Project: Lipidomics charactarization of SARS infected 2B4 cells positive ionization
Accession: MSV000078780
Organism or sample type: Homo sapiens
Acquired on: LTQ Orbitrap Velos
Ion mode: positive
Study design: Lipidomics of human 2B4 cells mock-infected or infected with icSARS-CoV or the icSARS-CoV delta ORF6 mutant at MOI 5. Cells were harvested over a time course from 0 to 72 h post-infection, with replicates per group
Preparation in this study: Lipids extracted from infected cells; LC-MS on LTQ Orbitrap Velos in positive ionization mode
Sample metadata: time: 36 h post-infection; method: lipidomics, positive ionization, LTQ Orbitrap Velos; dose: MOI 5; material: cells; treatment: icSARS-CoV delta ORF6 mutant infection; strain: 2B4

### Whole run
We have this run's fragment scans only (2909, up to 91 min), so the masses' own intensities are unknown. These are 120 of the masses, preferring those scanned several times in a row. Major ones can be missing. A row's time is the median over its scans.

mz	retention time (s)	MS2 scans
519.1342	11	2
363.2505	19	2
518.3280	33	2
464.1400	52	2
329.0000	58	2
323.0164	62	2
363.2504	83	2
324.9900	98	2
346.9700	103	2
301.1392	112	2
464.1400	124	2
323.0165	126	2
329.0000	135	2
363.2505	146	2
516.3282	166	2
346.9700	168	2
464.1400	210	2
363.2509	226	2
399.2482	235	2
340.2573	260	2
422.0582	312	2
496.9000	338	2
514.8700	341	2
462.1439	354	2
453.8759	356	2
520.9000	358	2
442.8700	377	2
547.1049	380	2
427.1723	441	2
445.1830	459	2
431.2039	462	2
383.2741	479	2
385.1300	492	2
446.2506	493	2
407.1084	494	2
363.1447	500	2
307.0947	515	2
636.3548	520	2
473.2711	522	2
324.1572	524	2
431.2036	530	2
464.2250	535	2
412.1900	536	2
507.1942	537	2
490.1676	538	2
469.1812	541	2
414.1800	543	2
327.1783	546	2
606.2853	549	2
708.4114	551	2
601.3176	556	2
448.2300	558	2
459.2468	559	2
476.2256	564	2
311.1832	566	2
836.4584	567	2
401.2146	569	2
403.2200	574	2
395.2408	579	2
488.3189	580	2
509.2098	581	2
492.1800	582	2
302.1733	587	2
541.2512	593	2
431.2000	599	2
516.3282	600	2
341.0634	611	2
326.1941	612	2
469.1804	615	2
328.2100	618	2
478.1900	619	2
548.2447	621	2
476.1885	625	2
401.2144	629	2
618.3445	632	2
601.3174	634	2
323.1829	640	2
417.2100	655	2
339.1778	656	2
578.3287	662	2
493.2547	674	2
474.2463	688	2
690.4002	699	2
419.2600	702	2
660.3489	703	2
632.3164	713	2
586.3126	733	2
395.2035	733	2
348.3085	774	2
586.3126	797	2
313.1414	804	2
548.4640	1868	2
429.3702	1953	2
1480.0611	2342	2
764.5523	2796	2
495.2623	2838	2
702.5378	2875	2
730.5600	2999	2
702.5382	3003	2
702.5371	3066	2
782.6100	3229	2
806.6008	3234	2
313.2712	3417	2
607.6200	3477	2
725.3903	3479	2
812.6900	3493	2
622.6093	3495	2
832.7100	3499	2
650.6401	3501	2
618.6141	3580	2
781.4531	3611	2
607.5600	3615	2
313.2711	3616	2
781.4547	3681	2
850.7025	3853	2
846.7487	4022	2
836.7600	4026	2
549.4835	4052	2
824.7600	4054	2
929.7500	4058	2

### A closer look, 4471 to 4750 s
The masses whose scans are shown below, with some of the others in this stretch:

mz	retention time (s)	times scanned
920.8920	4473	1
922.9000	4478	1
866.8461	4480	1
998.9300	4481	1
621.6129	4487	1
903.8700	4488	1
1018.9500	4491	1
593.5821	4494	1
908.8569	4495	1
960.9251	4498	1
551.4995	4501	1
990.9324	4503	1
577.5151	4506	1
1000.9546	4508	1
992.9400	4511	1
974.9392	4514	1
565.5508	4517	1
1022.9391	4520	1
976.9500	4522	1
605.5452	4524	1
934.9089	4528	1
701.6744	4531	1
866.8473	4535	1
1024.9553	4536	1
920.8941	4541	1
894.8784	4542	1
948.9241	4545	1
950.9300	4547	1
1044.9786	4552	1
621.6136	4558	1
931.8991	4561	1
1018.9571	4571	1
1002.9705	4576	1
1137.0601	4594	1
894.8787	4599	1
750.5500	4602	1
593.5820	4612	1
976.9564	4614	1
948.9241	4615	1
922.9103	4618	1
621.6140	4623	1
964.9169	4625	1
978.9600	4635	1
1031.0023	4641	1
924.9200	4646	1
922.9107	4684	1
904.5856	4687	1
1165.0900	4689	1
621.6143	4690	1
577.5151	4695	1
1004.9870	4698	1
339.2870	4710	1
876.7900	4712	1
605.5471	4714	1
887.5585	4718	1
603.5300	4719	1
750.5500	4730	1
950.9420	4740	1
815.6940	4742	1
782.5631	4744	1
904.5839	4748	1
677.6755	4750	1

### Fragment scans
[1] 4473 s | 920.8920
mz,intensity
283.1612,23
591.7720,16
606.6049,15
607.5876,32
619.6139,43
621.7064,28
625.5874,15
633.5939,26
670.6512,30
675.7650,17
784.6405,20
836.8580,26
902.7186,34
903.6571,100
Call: Tentative composition C59H118NO5+. This scan alone may not settle the call.

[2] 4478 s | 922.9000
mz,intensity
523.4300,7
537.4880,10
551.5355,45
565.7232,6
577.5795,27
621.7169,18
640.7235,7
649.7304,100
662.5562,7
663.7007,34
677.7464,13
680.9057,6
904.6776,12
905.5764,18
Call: Tentative composition C59H118NO5+. What was isolated is the M+2 isotope of that ion.

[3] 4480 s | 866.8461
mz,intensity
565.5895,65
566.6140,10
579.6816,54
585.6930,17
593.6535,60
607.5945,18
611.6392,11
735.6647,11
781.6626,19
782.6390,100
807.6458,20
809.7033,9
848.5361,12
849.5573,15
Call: Tentative composition C55H112NO5+. This scan alone may not settle the call.

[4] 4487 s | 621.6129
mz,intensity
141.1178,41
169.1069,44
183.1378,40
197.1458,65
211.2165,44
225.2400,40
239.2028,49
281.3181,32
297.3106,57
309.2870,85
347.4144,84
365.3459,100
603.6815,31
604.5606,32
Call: No confident match or formula.

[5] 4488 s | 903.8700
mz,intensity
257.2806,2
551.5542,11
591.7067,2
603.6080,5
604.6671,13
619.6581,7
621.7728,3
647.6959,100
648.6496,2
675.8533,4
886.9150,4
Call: Tentative composition C59H115O5+. This ion alone may not settle the call. Estimated probability 0.55.
Annotated peaks: 647.6959 C45H91O+ | 603.6080 C41H79O2+

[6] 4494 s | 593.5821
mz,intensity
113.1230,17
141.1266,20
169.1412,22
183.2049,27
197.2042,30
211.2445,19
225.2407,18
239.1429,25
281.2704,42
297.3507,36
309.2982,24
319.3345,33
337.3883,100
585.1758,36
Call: Tentative composition C39H77O3+. This scan alone may not settle the call. Some main peaks are unassigned, so the spectrum may be mixed.

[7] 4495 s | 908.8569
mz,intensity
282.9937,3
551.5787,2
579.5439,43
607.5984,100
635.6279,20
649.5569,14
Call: Tentative composition C57H114NO6+.
Annotated peaks: 635.6279 C42H83O3+ | 607.5984 C40H79O3+

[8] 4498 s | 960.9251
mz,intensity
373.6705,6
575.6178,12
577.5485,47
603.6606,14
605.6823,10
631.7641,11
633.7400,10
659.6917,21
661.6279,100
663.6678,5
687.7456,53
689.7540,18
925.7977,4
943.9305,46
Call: Tentative composition C62H122NO5+. This scan alone may not settle the call. Estimated probability 0.76.
Annotated peaks: 689.7540 C48H97O+ | 663.6678 C44H87O3+ | 577.5485 C38H73O3+
Candidates for C62H121NO5 [M+H]+, with the chance of each: CCCCCCCCC=CCCCCCCCC(=O)OCCCCCCCCCCCCCCCCCCCCCCCCCCCCC(=O)NC(CO)C(O)CCCCCCCCCCCC 5% | CCCCCCCCC=CCCCCCCCC(=O)OCCCCCCCCCCCCCCCCCCCCCCCCC(=O)NC(CO)C(O)CCCCCCCCCCCCCCCC 5% | CCCCCCCCC=CCCCCCCCC(=O)OCCCCCCCCCCCCCC(=O)NC(CO)C(O)CCCCCCCCCCCCCCCCCCCCCCCCCCC 4% | CCCCCCCCC=CCCCCCCCC(=O)OCCCCCCCCCCCCCCCCCCCCCCCCCCCCCC(=O)NC(CO)C(O)CCCCCCCCCCC 4% | CCCCCCCCC=CCCCCCCCC(=O)OCCCCCCCCCCCCCCCCC(=O)NC(CO)C(O)CCCCCCCCCCCCCCCCCCCCCCCC 3% | not listed 79%

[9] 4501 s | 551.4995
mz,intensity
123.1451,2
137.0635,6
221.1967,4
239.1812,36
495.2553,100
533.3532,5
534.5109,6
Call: Tentative composition C35H67O4+. This scan alone may not settle the call.

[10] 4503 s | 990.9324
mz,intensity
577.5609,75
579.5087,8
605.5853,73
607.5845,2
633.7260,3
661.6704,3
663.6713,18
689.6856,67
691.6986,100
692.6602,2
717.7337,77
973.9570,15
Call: Tentative composition C63H124NO6+. Estimated probability 0.87. Class: Glycerolipids. This scan alone may not settle the call.
Annotated peaks: 691.6986 C46H91O3+ | 605.5853 C40H77O3+

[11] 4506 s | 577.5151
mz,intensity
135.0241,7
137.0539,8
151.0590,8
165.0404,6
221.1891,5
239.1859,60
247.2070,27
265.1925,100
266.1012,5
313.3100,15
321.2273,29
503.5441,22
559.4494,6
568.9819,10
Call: Tentative composition C37H69O4+. This scan alone may not settle the call. Estimated probability 0.77.
Annotated peaks: 313.3100 C20H41O2+ | 265.1925 C20H25+ | 247.2070 C17H27O+ | 221.1891 C15H25O+

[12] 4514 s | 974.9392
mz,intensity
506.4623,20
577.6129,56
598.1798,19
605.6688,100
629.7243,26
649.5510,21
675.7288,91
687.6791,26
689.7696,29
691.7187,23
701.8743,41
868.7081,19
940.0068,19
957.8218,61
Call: Tentative composition C63H124NO5+. This scan alone may not settle the call.

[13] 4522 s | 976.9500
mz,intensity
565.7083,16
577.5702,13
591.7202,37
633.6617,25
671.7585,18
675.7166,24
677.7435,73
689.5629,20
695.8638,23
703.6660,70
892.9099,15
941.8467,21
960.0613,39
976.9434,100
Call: Tentative composition C63H124NO5+. What was isolated is the M+2 isotope of that ion.

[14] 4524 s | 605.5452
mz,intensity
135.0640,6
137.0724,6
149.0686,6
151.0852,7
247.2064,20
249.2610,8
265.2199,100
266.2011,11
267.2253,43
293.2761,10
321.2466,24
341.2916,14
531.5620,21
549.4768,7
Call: Tentative composition C39H73O4+. This scan alone may not settle the call.

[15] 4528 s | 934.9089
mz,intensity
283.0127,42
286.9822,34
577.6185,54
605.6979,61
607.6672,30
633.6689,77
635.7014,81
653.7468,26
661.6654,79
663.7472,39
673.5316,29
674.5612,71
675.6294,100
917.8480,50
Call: Tentative composition C60H120NO5+. This scan alone may not settle the call. Estimated probability 0.70.
Annotated peaks: 635.7014 C44H91O+ | 607.6672 C42H87O+ | 605.6979 C43H89+ | 577.6185 C40H81O+

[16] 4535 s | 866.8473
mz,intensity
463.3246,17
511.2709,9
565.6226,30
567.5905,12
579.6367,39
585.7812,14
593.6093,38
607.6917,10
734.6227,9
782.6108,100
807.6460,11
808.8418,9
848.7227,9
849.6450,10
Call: Tentative composition C55H112NO5+. This scan alone may not settle the call.

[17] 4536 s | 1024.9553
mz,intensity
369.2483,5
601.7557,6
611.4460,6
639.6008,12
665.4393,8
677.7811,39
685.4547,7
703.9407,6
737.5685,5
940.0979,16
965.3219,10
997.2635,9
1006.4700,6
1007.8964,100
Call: Tentative composition C67H126NO5+. This scan alone may not settle the call.

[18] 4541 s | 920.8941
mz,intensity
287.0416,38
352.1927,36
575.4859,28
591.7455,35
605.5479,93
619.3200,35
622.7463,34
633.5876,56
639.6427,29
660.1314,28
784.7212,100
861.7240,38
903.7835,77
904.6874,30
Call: Tentative composition C59H118NO5+. This scan alone may not settle the call. Some main peaks are unassigned, so the spectrum may be mixed.

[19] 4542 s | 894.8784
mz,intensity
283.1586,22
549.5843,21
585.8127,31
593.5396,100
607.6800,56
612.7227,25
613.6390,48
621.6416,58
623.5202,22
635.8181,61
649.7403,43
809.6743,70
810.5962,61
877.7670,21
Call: Tentative composition C57H116NO5+. This scan alone may not settle the call.

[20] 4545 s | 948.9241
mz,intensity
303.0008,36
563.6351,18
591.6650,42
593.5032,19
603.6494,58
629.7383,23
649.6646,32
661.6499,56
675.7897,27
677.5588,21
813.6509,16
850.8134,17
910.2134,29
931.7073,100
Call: Tentative composition C61H122NO5+. This scan alone may not settle the call.

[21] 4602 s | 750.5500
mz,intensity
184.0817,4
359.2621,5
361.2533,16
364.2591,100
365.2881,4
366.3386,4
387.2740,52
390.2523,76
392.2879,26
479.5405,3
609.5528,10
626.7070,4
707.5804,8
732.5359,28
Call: Tentative formulas, best first: C43H76NO9+ 0.71. If right, neutral C43H75NO9, [M+H]+. Assuming C43H76NO9+: fragments: 732.5359 C43H74NO8+, 609.5528 C42H73O2+, 387.2740 C21H39O6+, 366.3386 C23H44NO2+, 365.2881 C19H41O6+, 364.2591 C25H34NO+. Losses from the precursor: H2O to 732.5359.

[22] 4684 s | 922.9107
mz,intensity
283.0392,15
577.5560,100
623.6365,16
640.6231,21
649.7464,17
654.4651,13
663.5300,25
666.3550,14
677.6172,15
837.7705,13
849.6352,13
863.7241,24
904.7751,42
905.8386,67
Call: Tentative composition C59H120NO5+. This scan alone may not settle the call. Some main peaks are unassigned, so the spectrum may be mixed.

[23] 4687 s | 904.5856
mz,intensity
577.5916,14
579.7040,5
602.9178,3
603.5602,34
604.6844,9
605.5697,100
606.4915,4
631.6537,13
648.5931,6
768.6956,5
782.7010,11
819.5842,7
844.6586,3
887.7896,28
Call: Tentative composition C47H87NO13P+. Estimated probability 0.58.
Annotated peaks: 577.5916 C39H77O2+

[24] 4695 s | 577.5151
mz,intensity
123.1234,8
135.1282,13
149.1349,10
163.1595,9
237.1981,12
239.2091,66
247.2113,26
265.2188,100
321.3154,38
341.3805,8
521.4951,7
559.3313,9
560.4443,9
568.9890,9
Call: Tentative composition C37H69O4+.

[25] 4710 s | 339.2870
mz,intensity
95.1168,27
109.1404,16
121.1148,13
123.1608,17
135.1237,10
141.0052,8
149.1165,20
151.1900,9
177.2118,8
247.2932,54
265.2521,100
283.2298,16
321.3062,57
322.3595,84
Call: Tentative composition C21H39O3+. Some main peaks are unassigned, so the spectrum may be mixed.

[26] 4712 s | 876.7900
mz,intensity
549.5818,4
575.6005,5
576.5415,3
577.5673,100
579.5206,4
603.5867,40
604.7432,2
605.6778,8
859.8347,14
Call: Tentative composition C55H106NO6+. This scan alone may not settle the call.

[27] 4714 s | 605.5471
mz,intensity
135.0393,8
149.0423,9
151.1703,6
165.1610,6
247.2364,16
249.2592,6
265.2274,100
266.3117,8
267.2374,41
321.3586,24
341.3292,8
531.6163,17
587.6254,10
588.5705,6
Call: Ion formula C39H73O4+; adduct and structure open. This scan alone may not settle the call.

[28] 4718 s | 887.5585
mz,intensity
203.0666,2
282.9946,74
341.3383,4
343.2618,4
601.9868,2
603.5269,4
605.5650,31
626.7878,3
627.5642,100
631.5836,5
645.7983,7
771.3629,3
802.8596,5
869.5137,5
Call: Tentatively the lipid PI 38:4 (C47H83O13P, [M+H]+). This scan alone may not settle the call. Estimated probability 0.69.
Annotated peaks: 341.3383 C22H45O2+

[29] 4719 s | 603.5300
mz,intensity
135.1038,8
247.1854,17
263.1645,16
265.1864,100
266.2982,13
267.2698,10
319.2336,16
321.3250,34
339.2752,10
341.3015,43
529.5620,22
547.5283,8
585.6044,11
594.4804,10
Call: Tentative composition C39H71O4+. This scan alone may not settle the call.

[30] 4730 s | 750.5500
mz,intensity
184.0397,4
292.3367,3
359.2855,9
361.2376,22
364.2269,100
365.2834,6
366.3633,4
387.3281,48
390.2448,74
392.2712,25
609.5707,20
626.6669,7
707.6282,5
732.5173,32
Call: Tentative formulas, best first: C43H76NO9+ 0.24.

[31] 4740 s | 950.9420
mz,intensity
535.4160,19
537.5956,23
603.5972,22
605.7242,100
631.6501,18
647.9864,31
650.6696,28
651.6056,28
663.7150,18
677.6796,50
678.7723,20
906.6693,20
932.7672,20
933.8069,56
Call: Tentative composition C61H124NO5+. This scan alone may not settle the call.

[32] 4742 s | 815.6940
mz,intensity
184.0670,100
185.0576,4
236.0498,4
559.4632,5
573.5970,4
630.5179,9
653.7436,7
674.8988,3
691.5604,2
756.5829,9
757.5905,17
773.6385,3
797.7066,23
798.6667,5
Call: Tentative composition C47H96N2O6P+. Some main peaks are unassigned, so the spectrum may be mixed.

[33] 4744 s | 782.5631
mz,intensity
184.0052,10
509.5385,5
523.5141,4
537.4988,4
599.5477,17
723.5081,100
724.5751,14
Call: Tentative composition C42H82NNaO8P+. Estimated probability 0.87. Class: Glycerophospholipids. This scan alone may not settle the call.
Annotated peaks: 599.5477 C37H76O3P+ | 537.4988 C36H66NaO+

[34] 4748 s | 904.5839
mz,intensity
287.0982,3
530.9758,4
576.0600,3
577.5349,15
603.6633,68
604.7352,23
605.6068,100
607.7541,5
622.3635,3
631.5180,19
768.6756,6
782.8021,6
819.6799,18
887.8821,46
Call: Tentative composition C47H87NO13P+.

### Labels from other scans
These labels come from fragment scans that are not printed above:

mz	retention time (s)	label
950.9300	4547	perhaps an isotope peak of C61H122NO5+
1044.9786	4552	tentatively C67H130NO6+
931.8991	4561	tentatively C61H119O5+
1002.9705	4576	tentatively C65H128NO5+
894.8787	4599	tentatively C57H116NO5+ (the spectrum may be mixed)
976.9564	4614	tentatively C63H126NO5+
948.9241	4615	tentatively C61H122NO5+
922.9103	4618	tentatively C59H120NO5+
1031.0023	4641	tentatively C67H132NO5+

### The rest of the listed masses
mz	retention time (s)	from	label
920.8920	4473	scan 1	tentatively C59H118NO5+
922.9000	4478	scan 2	perhaps an isotope peak of C59H118NO5+
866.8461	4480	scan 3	tentatively C55H112NO5+
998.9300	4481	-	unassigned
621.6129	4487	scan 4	unassigned
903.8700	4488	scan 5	tentatively C59H115O5+
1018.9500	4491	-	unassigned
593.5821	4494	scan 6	tentatively C39H77O3+ (the spectrum may be mixed)
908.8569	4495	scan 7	tentatively C57H114NO6+
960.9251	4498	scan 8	tentatively C62H122NO5+
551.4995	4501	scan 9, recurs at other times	tentatively C35H67O4+ (perhaps background, or a peak's tail)
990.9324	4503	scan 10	tentatively C63H124NO6+
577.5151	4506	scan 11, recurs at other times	tentatively C37H69O4+ (perhaps background, or a peak's tail)
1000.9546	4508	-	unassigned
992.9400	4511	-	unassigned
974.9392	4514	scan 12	tentatively C63H124NO5+
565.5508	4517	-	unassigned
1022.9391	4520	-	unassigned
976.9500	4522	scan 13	perhaps an isotope peak of C63H124NO5+
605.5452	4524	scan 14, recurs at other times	tentatively C39H73O4+ (perhaps background, or a peak's tail)
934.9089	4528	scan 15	tentatively C60H120NO5+
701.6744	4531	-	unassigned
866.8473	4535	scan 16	tentatively C55H112NO5+
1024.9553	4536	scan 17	tentatively C67H126NO5+
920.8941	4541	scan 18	tentatively C59H118NO5+ (the spectrum may be mixed)
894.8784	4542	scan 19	tentatively C57H116NO5+
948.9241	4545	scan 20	tentatively C61H122NO5+
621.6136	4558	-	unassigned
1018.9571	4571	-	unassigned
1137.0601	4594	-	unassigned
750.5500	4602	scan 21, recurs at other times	unassigned (perhaps background, or a peak's tail)
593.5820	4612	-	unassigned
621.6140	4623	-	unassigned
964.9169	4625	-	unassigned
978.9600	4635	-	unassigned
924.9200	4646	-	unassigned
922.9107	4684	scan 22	tentatively C59H120NO5+ (the spectrum may be mixed)
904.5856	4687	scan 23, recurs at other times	tentatively C47H87NO13P+ (perhaps background, or a peak's tail)
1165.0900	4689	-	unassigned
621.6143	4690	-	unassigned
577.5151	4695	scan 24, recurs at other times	tentatively C37H69O4+ (perhaps background, or a peak's tail)
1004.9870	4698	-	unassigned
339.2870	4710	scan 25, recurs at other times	tentatively C21H39O3+ (the spectrum may be mixed) (perhaps background, or a peak's tail)
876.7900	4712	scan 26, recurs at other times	tentatively C55H106NO6+ (perhaps background, or a peak's tail)
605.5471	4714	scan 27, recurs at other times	probably C39H73O4+ (perhaps background, or a peak's tail)
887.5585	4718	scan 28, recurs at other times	tentatively PI 38:4, C47H83O13P [M+H]+ (perhaps background, or a peak's tail)
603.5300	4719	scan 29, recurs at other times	tentatively C39H71O4+ (perhaps background, or a peak's tail)
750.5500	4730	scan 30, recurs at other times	unassigned (perhaps background, or a peak's tail)
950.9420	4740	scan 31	tentatively C61H124NO5+
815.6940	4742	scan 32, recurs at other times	tentatively C47H96N2O6P+ (the spectrum may be mixed) (perhaps background, or a peak's tail)
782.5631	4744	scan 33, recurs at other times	tentatively C42H82NNaO8P+ (perhaps background, or a peak's tail)
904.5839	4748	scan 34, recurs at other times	tentatively C47H87NO13P+ (perhaps background, or a peak's tail)
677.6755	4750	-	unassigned